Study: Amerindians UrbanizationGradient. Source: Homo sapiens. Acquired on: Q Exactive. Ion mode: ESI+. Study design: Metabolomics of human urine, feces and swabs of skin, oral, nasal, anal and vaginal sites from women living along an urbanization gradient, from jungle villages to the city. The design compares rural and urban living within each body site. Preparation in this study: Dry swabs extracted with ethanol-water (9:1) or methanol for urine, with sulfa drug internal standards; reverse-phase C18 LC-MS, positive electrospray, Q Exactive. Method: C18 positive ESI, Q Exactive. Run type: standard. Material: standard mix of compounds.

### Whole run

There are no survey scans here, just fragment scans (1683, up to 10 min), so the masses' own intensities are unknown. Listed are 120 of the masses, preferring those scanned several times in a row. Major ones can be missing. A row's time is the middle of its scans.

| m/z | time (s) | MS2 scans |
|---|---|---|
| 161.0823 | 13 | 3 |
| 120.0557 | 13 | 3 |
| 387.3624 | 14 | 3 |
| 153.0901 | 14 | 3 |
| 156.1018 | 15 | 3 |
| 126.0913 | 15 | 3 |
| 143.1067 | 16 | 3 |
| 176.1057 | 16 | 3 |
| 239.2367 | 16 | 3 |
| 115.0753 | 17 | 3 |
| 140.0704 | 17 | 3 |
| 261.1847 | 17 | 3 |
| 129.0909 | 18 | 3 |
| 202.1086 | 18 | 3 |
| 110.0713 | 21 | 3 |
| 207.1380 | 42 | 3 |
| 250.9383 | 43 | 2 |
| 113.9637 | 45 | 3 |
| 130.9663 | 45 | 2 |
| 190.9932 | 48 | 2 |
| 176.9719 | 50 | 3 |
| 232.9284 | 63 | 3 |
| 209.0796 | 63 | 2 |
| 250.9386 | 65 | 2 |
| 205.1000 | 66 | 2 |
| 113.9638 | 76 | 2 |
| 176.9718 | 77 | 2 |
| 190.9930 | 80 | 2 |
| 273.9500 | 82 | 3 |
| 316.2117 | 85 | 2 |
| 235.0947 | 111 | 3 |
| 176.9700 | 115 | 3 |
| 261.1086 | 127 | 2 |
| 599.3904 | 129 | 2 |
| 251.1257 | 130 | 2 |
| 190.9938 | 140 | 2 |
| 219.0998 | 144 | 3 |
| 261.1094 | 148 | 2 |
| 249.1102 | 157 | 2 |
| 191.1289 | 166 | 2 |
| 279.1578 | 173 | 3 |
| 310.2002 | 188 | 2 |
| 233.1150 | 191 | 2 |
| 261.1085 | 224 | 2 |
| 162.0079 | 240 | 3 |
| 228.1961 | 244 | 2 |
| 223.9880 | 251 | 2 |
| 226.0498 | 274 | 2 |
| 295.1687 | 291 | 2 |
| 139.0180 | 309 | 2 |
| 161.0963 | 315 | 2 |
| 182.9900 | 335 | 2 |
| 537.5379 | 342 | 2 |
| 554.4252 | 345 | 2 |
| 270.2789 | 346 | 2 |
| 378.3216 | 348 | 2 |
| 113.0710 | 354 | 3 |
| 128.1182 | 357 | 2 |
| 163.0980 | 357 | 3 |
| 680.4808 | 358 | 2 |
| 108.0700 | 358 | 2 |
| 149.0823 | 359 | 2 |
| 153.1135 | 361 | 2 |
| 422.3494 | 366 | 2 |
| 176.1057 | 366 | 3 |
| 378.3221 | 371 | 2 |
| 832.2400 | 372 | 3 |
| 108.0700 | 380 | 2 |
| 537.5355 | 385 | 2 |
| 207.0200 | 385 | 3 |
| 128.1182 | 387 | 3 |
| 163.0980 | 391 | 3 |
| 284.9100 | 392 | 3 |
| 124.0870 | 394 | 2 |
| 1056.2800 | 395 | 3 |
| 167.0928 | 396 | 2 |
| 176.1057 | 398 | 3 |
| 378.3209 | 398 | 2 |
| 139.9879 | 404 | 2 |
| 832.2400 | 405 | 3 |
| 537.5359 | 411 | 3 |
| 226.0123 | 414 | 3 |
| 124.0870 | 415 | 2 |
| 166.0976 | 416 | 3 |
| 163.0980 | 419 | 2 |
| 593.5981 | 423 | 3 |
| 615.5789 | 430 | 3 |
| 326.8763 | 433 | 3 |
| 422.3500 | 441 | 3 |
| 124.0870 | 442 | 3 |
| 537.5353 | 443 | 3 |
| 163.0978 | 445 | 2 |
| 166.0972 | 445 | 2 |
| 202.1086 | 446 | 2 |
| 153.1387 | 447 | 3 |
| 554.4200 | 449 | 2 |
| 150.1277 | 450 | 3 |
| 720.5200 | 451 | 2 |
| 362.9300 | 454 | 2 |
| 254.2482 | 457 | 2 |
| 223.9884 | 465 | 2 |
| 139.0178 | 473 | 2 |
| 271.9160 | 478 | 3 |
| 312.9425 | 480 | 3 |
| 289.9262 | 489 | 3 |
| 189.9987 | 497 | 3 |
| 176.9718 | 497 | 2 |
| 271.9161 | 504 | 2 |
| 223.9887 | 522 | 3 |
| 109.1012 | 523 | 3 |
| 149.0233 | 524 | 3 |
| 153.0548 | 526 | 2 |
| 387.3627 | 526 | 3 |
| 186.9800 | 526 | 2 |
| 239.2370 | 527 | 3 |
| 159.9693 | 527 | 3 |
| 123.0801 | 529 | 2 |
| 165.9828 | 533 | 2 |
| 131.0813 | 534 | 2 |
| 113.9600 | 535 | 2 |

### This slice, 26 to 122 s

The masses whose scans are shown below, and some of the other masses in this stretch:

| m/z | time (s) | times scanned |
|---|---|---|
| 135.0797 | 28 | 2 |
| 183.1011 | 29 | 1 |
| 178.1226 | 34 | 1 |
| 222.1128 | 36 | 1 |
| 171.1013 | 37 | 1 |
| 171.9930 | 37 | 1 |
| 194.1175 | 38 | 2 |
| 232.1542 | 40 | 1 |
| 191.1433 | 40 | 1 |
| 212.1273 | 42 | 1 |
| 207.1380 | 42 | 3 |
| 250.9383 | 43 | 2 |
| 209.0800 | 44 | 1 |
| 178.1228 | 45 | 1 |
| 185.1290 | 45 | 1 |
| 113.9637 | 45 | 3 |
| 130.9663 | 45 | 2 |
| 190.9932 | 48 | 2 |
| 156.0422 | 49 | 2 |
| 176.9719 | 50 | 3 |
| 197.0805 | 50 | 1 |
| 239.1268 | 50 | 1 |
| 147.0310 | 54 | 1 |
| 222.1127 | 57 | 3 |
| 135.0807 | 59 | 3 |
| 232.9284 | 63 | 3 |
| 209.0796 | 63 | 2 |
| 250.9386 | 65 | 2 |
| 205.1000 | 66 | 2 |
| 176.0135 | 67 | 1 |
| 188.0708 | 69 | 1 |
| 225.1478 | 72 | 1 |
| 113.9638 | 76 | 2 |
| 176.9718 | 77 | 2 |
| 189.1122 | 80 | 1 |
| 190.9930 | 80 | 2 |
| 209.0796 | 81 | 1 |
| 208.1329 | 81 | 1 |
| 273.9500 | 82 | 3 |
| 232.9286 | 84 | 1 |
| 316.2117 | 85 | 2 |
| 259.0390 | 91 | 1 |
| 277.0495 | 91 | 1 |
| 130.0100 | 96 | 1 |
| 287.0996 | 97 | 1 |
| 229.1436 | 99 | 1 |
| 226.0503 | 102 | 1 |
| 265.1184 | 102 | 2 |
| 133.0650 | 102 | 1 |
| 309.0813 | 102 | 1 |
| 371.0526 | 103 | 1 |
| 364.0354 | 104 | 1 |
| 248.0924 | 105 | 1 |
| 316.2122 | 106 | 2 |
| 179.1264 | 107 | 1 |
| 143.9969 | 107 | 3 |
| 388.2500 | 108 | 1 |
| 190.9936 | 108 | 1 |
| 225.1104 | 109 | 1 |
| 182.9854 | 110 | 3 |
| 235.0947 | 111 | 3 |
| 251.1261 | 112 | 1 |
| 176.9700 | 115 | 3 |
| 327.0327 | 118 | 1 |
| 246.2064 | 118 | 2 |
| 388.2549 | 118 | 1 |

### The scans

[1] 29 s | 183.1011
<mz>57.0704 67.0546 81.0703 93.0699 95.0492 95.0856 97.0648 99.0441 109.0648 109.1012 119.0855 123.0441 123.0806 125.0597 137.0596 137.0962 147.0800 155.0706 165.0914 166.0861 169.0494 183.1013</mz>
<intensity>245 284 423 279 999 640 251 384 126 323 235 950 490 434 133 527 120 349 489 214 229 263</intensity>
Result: Composition C10H15O3+; not identified further. Confidence 0.98.
Peaks:
57.0704 C4H9+
67.0546 C5H7+
81.0703 C6H9+
93.0699 C7H9+ (C3H6O3 lost)
95.0492 C6H7O+ (C4H8O2 lost)
95.0856 C7H11+ (C3H4O3 lost)
97.0648 C6H9O+ (C4H6O2 lost)
99.0441 C5H7O2+ (C5H8O lost)
109.0648 C7H9O+ (C3H6O2 lost)
109.1012 C8H13+ (C2H2O3 lost)
119.0855 C9H11+ (CH2O2 + H2O lost)
123.0441 C7H7O2+ (C3H8O lost)
123.0806 C8H11O+ (C2H4O2 lost)
125.0597 C7H9O2+ (C3H6O lost)
137.0596 C8H9O2+ (C2H6O lost)
137.0962 C9H13O+ (CH2O2 lost)
147.0800 C10H11O+ (2 H2O lost)
155.0706 C8H11O3+ (C2H4 lost)
165.0914 C10H13O2+ (H2O lost)
183.1013 precursor

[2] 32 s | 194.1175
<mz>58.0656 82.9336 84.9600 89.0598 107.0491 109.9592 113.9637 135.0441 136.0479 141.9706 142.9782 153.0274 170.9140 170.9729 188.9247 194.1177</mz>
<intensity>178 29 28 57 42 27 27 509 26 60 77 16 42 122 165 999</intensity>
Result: Composition C11H16NO2+; not identified further. Confidence 0.99.
Structure candidates, most likely first:
4-[2-(methylamino)propyl]benzoic acid, CNC(C)Cc1ccc(C(=O)O)cc1 as [M+H]+ (0.06)
3,4-Methylenedioxy-N-methylamphetamine (MDMA), CNC(C)Cc1ccc2c(c1)OCO2 as [M+H]+ (0.06)
(4-carboxyphenyl)methyl-trimethylazanium, C[N+](C)(C)Cc1ccc(C(=O)O)cc1 as [M]+ (0.05)
none of these (0.83)
Peaks:
58.0656 C3H8N+
107.0491 C7H7O+ (C4H9NO lost)
135.0441 C8H7O2+ (C3H9N lost)
194.1177 precursor

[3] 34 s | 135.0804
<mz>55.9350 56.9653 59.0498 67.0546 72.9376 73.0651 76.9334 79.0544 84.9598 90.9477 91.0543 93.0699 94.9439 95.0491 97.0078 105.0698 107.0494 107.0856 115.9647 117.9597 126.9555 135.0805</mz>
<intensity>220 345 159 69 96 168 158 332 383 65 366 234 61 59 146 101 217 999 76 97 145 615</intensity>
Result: Composition C9H11O+; not identified further. Confidence 0.99.
Peaks:
59.0498 C3H7O+ (C6H4 lost)
67.0546 C5H7+ (C4H4O lost)
79.0544 C6H7+ (C3H4O lost)
91.0543 C7H7+ (C2H4O lost)
93.0699 C7H9+ (C2H2O lost)
95.0491 C6H7O+ (C3H4 lost)
105.0698 C8H9+ (CH2O lost)
107.0494 C7H7O+ (C2H4 lost)
107.0856 C8H11+ (CO lost)
135.0805 precursor

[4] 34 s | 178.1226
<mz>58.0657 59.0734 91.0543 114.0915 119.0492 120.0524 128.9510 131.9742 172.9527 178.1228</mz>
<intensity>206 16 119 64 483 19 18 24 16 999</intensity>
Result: Composition C11H16NO+; not identified further. Possibly formed in the source. Confidence 1.00.
Peaks:
58.0657 C3H8N+
91.0543 C7H7+ (C4H9NO lost)
114.0915 C6H12NO+ (C5H4 lost)
119.0492 C8H7O+ (C3H9N lost)
178.1228 precursor

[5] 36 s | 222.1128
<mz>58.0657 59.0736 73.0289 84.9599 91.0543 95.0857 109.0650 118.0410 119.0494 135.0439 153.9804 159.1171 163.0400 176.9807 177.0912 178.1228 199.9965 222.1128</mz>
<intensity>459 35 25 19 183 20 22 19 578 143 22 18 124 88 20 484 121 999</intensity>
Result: Composition C12H16NO3+; not identified further. Confidence 1.00.
Structure candidates for C12H16NO3 [M]+, most likely first:
C[N+](C)(C)CC(=O)c1ccc(C(=O)O)cc1 (in silico) (0.10)
C[N+](C)(C)C(C(=O)O)C(=O)c1ccccc1 (in silico) (0.10)
none of these (0.80)
Peaks:
58.0657 C3H8N+
73.0289 C3H5O2+
91.0543 C7H7+
119.0494 C8H7O+
135.0439 C8H7O2+ (C4H9NO lost)
163.0400 C9H7O3+ (C3H9N lost)
178.1228 C11H16NO+ (CO2 lost)
222.1128 precursor

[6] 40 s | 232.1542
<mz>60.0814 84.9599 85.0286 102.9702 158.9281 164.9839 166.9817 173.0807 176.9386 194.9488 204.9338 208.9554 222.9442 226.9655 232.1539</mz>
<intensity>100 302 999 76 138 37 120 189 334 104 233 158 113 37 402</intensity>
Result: Level 3: CAR 4:0 | C11H21NO4 | [M+H]+.
Peaks:
60.0814 C3H10N+
85.0286 C4H5O2+
173.0807 C8H13O4+ (C3H9N lost)
232.1539 precursor

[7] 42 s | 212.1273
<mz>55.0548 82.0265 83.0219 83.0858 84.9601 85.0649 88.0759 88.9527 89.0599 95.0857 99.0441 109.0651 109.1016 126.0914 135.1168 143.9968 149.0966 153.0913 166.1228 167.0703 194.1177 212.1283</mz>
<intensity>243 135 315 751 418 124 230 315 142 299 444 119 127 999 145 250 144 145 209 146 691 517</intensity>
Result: Composition C11H18NO3+; not identified further. Confidence 0.99.
Peaks:
55.0548 C4H7+
83.0858 C6H11+
85.0649 C5H9O+
88.0759 C4H10NO+
95.0857 C7H11+
99.0441 C5H7O2+
109.0651 C7H9O+
109.1016 C8H13+
126.0914 C7H12NO+ (C4H6O2 lost)
135.1168 C10H15+ (CH3NO3 lost)
149.0966 C10H13O+ (CH5NO2 lost)
153.0913 C9H13O2+ (C2H5NO lost)
166.1228 C10H16NO+ (CH2O2 lost)
167.0703 C9H11O3+ (C2H7N lost)
194.1177 C11H16NO2+ (H2O lost)
212.1283 precursor

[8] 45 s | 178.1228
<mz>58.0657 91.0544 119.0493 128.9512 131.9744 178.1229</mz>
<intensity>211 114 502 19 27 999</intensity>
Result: Composition C11H16NO+; not identified further. Confidence 1.00. Class: Benzene and substituted derivatives.
Structure candidates for C11H16NO [M]+, most likely first:
(3-formylphenyl)methyl-trimethylazanium, C[N+](C)(C)Cc1cccc(C=O)c1 (0.15)
(2-formylphenyl)methyl-trimethylazanium, C[N+](C)(C)Cc1ccccc1C=O (0.15)
trimethyl(phenacyl)azanium, C[N+](C)(C)CC(=O)c1ccccc1 (0.15)
(4-formylphenyl)methyl-trimethylazanium, C[N+](C)(C)Cc1ccc(C=O)cc1 (0.04)
none of these (0.51)
Peaks:
58.0657 C3H8N+
91.0544 C7H7+ (C4H9NO lost)
119.0493 C8H7O+ (C3H9N lost)
178.1229 precursor

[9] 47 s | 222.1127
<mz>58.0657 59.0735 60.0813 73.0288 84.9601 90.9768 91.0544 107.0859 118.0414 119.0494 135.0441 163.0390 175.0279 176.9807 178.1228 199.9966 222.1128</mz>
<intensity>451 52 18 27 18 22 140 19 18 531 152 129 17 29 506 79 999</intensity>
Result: Composition C12H16NO3+; not identified further. Confidence 1.00.
Structure candidates for C12H16NO3 [M]+, most likely first:
C[N+](C)(C)CC(=O)c1ccc(C(=O)O)cc1 (in silico) (0.09)
C[N+](C)(C)C(C(=O)O)C(=O)c1ccccc1 (in silico) (0.07)
none of these (0.84)
Peaks:
58.0657 C3H8N+
73.0288 C3H5O2+
91.0544 C7H7+
119.0494 C8H7O+
135.0441 C8H7O2+ (C4H9NO lost)
163.0390 C9H7O3+ (C3H9N lost)
178.1228 C11H16NO+ (CO2 lost)
222.1128 precursor

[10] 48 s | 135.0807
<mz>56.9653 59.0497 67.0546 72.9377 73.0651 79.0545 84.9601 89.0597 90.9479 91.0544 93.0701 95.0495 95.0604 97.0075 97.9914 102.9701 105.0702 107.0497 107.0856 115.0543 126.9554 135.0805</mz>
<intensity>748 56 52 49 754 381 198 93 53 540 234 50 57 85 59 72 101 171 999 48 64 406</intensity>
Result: Composition C9H11O+; not identified further. Confidence 1.00.
Peaks:
59.0497 C3H7O+ (C6H4 lost)
67.0546 C5H7+ (C4H4O lost)
79.0545 C6H7+ (C3H4O lost)
91.0544 C7H7+ (C2H4O lost)
93.0701 C7H9+ (C2H2O lost)
95.0495 C6H7O+ (C3H4 lost)
105.0702 C8H9+ (CH2O lost)
107.0497 C7H7O+ (C2H4 lost)
107.0856 C8H11+ (CO lost)
135.0805 precursor

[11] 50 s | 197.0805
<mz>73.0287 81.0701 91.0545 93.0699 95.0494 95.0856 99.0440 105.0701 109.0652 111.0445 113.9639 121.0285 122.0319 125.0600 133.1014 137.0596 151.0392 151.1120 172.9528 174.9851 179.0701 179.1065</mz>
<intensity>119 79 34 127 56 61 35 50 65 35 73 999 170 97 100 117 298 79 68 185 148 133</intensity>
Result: Ion C10H13O4+, likely [M+H]+ of C10H12O4; structure open. Confidence 0.79.
Peaks:
73.0287 C3H5O2+
81.0701 C6H9+
93.0699 C7H9+
95.0494 C6H7O+
95.0856 C7H11+
105.0701 C8H9+ (C2H4O4 lost)
109.0652 C7H9O+ (C3H4O3 lost)
121.0285 C7H5O2+ (C3H8O2 lost)
125.0600 C7H9O2+ (C3H4O2 lost)
137.0596 C8H9O2+ (C2H4O2 lost)
151.0392 C8H7O3+ (C2H6O lost)
179.0701 C10H11O3+ (H2O lost)

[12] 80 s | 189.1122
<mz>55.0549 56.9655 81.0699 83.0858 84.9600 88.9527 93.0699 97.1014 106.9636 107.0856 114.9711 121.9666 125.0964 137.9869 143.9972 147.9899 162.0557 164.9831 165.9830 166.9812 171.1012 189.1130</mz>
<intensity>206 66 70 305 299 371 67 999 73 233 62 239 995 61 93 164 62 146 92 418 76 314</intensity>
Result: Ion C9H17O4+, likely [M+H]+ of C9H16O4; structure open. Confidence 0.98.
Structure candidates for C9H16O4 [M+H]+, most likely first:
Azelaic acid, O=C(O)CCCCCCCC(=O)O (0.14)
none of these (0.86)
Peaks:
55.0549 C4H7+
81.0699 C6H9+
83.0858 C6H11+
93.0699 C7H9+
97.1014 C7H13+ (C2H4O4 lost)
107.0856 C8H11+
125.0964 C8H13O+ (CH2O2 + H2O lost)
171.1012 C9H15O3+ (H2O lost)
189.1130 precursor

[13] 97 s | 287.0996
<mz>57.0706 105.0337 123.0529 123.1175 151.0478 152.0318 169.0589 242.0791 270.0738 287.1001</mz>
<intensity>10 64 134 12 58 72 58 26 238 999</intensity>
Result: [M+Na]+ of Phenylacetylglutamine (C13H16N2O4); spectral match. NC(=O)CCC(NC(=O)Cc1ccccc1)C(=O)O. Class: Organic acids and derivatives > Carboxylic acids and derivatives.
Peaks:
123.0529 C4H8N2NaO+
151.0478 C5H8N2NaO2+
152.0318 C5H7NNaO3+
169.0589 C5H10N2NaO3+
270.0738 C13H13NNaO4+ (NH3 lost)
287.1001 precursor

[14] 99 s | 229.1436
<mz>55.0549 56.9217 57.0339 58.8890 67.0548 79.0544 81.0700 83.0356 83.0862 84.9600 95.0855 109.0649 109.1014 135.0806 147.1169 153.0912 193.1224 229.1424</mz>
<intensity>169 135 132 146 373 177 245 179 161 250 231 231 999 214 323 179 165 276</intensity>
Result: Ion C12H21O4+, likely [M+H]+ of C12H20O4; structure open. Confidence 0.94.
Structure candidates for C12H20O4 [M+H]+, most likely first:
CCC(O)C(C)C1OC(=O)C(C)=C(O)C1C (0.16)
none of these (0.84)
Peaks:
55.0549 C4H7+
57.0339 C3H5O+
67.0548 C5H7+
79.0544 C6H7+
81.0700 C6H9+
83.0862 C6H11+
95.0855 C7H11+
109.0649 C7H9O+
109.1014 C8H13+
135.0806 C9H11O+
147.1169 C11H15+
153.0912 C9H13O2+ (C3H8O2 lost)
193.1224 C12H17O2+ (2 H2O lost)
229.1424 precursor

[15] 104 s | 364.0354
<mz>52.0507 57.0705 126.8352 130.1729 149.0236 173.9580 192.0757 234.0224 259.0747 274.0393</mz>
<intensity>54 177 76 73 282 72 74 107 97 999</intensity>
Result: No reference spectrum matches. Candidate ion formulas, none certain: C16H9F3N3O2S+, score 0.87. Small ions: 57.0705 C4H9+.

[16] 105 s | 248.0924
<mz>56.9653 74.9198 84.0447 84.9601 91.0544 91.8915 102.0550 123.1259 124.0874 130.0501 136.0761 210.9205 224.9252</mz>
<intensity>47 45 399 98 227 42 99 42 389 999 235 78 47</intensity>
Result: Composition C13H14NO4+; not identified further. Confidence 0.97. Class: Carboxylic acids and derivatives.
Peaks:
84.0447 C4H6NO+
91.0544 C7H7+
102.0550 C4H8NO2+
130.0501 C5H8NO3+
136.0761 C8H10NO+

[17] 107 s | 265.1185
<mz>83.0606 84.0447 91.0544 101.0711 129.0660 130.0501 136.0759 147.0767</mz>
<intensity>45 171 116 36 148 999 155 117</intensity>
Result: Elutes with scan 13, and together they fit one molecule, C13H16N2O4, as [M+Na]+ there and [M+H]+ here. C13H16N2O4, seen as [M+H]+. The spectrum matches Phenylacetylglutamine, NC(=O)CCC(NC(=O)Cc1ccccc1)C(=O)O (MSI level 2). (Carboxylic acids and derivatives).
Peaks:
83.0606 C4H7N2+
84.0447 C4H6NO+
91.0544 C7H7+ benzyl/tropylium
101.0711 C4H9N2O+
129.0660 C5H9N2O2+
130.0501 C5H8NO3+
136.0759 C8H10NO+
147.0767 C5H11N2O3+

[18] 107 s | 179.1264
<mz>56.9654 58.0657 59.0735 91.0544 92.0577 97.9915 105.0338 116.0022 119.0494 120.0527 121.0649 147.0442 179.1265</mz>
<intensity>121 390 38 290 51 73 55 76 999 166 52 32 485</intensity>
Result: Composition C11H16NO+; not identified further. The selected precursor is its M+1 isotope peak. Confidence 0.97.

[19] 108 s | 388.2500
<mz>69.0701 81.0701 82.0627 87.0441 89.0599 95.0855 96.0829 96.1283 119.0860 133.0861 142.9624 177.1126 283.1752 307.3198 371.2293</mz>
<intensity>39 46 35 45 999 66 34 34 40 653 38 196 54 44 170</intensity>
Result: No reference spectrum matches. Candidate ion formulas, none certain: C20H38NO4S+, score 0.11. Small ions: 95.0855 C7H11+, 89.0599 C4H9O2+. Possible markers: 89.0599 (polyethylene glycol unit).

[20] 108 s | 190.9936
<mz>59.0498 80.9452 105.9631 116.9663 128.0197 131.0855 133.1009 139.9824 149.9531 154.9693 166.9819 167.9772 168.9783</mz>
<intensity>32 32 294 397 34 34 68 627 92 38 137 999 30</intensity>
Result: Likely inorganic or metal-containing ion. Confidence 0.80.

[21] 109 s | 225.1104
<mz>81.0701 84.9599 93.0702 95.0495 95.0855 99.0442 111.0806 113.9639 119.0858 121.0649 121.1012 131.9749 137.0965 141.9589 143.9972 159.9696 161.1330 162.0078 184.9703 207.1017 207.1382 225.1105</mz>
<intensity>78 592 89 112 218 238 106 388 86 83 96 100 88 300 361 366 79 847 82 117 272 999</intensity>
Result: Ion formula probably C10H18NaO4+. Some main peaks are unassigned, so the spectrum may be mixed.

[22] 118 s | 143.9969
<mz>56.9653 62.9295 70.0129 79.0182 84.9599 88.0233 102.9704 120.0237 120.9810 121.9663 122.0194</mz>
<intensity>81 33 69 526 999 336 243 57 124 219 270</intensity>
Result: Likely inorganic or metal-containing ion. A better scan would help confirm this. Confidence 0.78.

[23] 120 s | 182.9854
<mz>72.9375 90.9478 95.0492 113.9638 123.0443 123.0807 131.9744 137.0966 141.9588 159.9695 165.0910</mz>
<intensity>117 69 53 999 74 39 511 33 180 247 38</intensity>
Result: Likely inorganic or metal-containing ion. Confidence 0.80.

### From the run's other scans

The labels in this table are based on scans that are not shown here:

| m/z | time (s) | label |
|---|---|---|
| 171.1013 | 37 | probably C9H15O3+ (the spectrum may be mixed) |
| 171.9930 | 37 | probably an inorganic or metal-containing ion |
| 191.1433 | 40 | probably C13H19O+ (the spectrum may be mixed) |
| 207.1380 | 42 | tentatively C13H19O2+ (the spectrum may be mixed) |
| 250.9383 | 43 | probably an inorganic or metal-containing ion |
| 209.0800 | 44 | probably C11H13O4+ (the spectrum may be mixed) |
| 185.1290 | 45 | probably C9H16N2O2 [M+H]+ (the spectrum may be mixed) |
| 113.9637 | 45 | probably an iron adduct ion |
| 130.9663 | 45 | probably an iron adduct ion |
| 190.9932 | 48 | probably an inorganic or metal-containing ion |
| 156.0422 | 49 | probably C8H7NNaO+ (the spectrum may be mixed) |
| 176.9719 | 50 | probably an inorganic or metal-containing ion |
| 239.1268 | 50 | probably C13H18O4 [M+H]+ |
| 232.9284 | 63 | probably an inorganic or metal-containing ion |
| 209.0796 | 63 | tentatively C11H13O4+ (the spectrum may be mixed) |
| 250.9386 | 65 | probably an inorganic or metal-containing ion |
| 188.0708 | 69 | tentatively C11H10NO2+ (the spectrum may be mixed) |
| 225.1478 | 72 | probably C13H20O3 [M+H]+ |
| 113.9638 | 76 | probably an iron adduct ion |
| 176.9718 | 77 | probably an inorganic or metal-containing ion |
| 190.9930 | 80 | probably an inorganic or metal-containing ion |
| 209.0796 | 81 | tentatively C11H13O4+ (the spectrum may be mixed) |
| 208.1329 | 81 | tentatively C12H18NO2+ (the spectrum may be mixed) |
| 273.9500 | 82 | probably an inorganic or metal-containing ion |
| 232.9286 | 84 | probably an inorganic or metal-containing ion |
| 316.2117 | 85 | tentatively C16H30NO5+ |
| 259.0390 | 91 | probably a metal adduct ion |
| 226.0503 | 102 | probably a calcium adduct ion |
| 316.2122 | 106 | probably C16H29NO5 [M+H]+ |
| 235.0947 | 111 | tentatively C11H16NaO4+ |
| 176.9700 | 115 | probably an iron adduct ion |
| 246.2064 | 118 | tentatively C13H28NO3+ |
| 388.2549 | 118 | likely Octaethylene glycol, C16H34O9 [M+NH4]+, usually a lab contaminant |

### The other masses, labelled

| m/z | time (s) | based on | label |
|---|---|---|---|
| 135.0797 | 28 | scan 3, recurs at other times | C9H11O+ (perhaps background, or a peak's tail) |
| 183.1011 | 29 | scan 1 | C10H15O3+ |
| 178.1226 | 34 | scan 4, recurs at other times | C11H16NO+ (perhaps background, or a peak's tail) |
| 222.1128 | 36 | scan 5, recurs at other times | C12H16NO3+ (perhaps background, or a peak's tail) |
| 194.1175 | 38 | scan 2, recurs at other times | C11H16NO2+ (perhaps background, or a peak's tail) |
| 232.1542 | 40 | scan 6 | CAR 4:0, C11H21NO4 [M+H]+ |
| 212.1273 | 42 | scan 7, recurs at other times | C11H18NO3+ (perhaps background, or a peak's tail) |
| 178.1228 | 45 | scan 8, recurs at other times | C11H16NO+ (perhaps background, or a peak's tail) |
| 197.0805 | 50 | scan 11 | probably C10H12O4 [M+H]+ |
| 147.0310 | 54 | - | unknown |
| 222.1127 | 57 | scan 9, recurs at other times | C12H16NO3+ (perhaps background, or a peak's tail) |
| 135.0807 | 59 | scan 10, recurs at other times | C9H11O+ (perhaps background, or a peak's tail) |
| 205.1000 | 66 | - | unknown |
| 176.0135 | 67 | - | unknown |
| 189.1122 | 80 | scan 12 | probably C9H16O4 [M+H]+ |
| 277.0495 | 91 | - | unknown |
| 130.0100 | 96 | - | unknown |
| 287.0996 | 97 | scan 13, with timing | probably [M+Na]+ of the molecule that gives 265.1184 (putatively Phenylacetylglutamine) |
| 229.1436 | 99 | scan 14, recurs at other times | probably C12H20O4 [M+H]+ (perhaps background, or a peak's tail) |
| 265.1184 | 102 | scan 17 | putatively Phenylacetylglutamine, C13H16N2O4 [M+H]+ |
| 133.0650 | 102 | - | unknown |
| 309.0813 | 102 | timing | probably [M+2Na-H]+ of the molecule that gives 265.1184 (putatively Phenylacetylglutamine) |
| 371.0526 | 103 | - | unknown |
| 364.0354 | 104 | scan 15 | unknown |
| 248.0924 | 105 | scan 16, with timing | probably [M+H-NH3]+ of the molecule that gives 265.1184 (putatively Phenylacetylglutamine) |
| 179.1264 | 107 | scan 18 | perhaps an isotope peak of C11H16NO+ |
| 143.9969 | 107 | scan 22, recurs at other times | probably an inorganic or metal-containing ion (perhaps background, or a peak's tail) |
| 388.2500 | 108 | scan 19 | unknown |
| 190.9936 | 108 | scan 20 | probably an inorganic or metal-containing ion |
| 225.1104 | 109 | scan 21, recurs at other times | tentatively C10H18NaO4+ (the spectrum may be mixed) (perhaps background, or a peak's tail) |
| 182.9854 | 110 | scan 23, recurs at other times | probably an inorganic or metal-containing ion (perhaps background, or a peak's tail) |
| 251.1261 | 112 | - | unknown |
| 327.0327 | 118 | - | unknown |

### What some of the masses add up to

- At 102 s, 4 masses probably come from one molecule, putatively Phenylacetylglutamine (C13H16N2O4): 265.1184 [M+H]+, 287.0996 [M+Na]+, 309.0813 [M+2Na-H]+ and 248.0924 [M+H-NH3]+.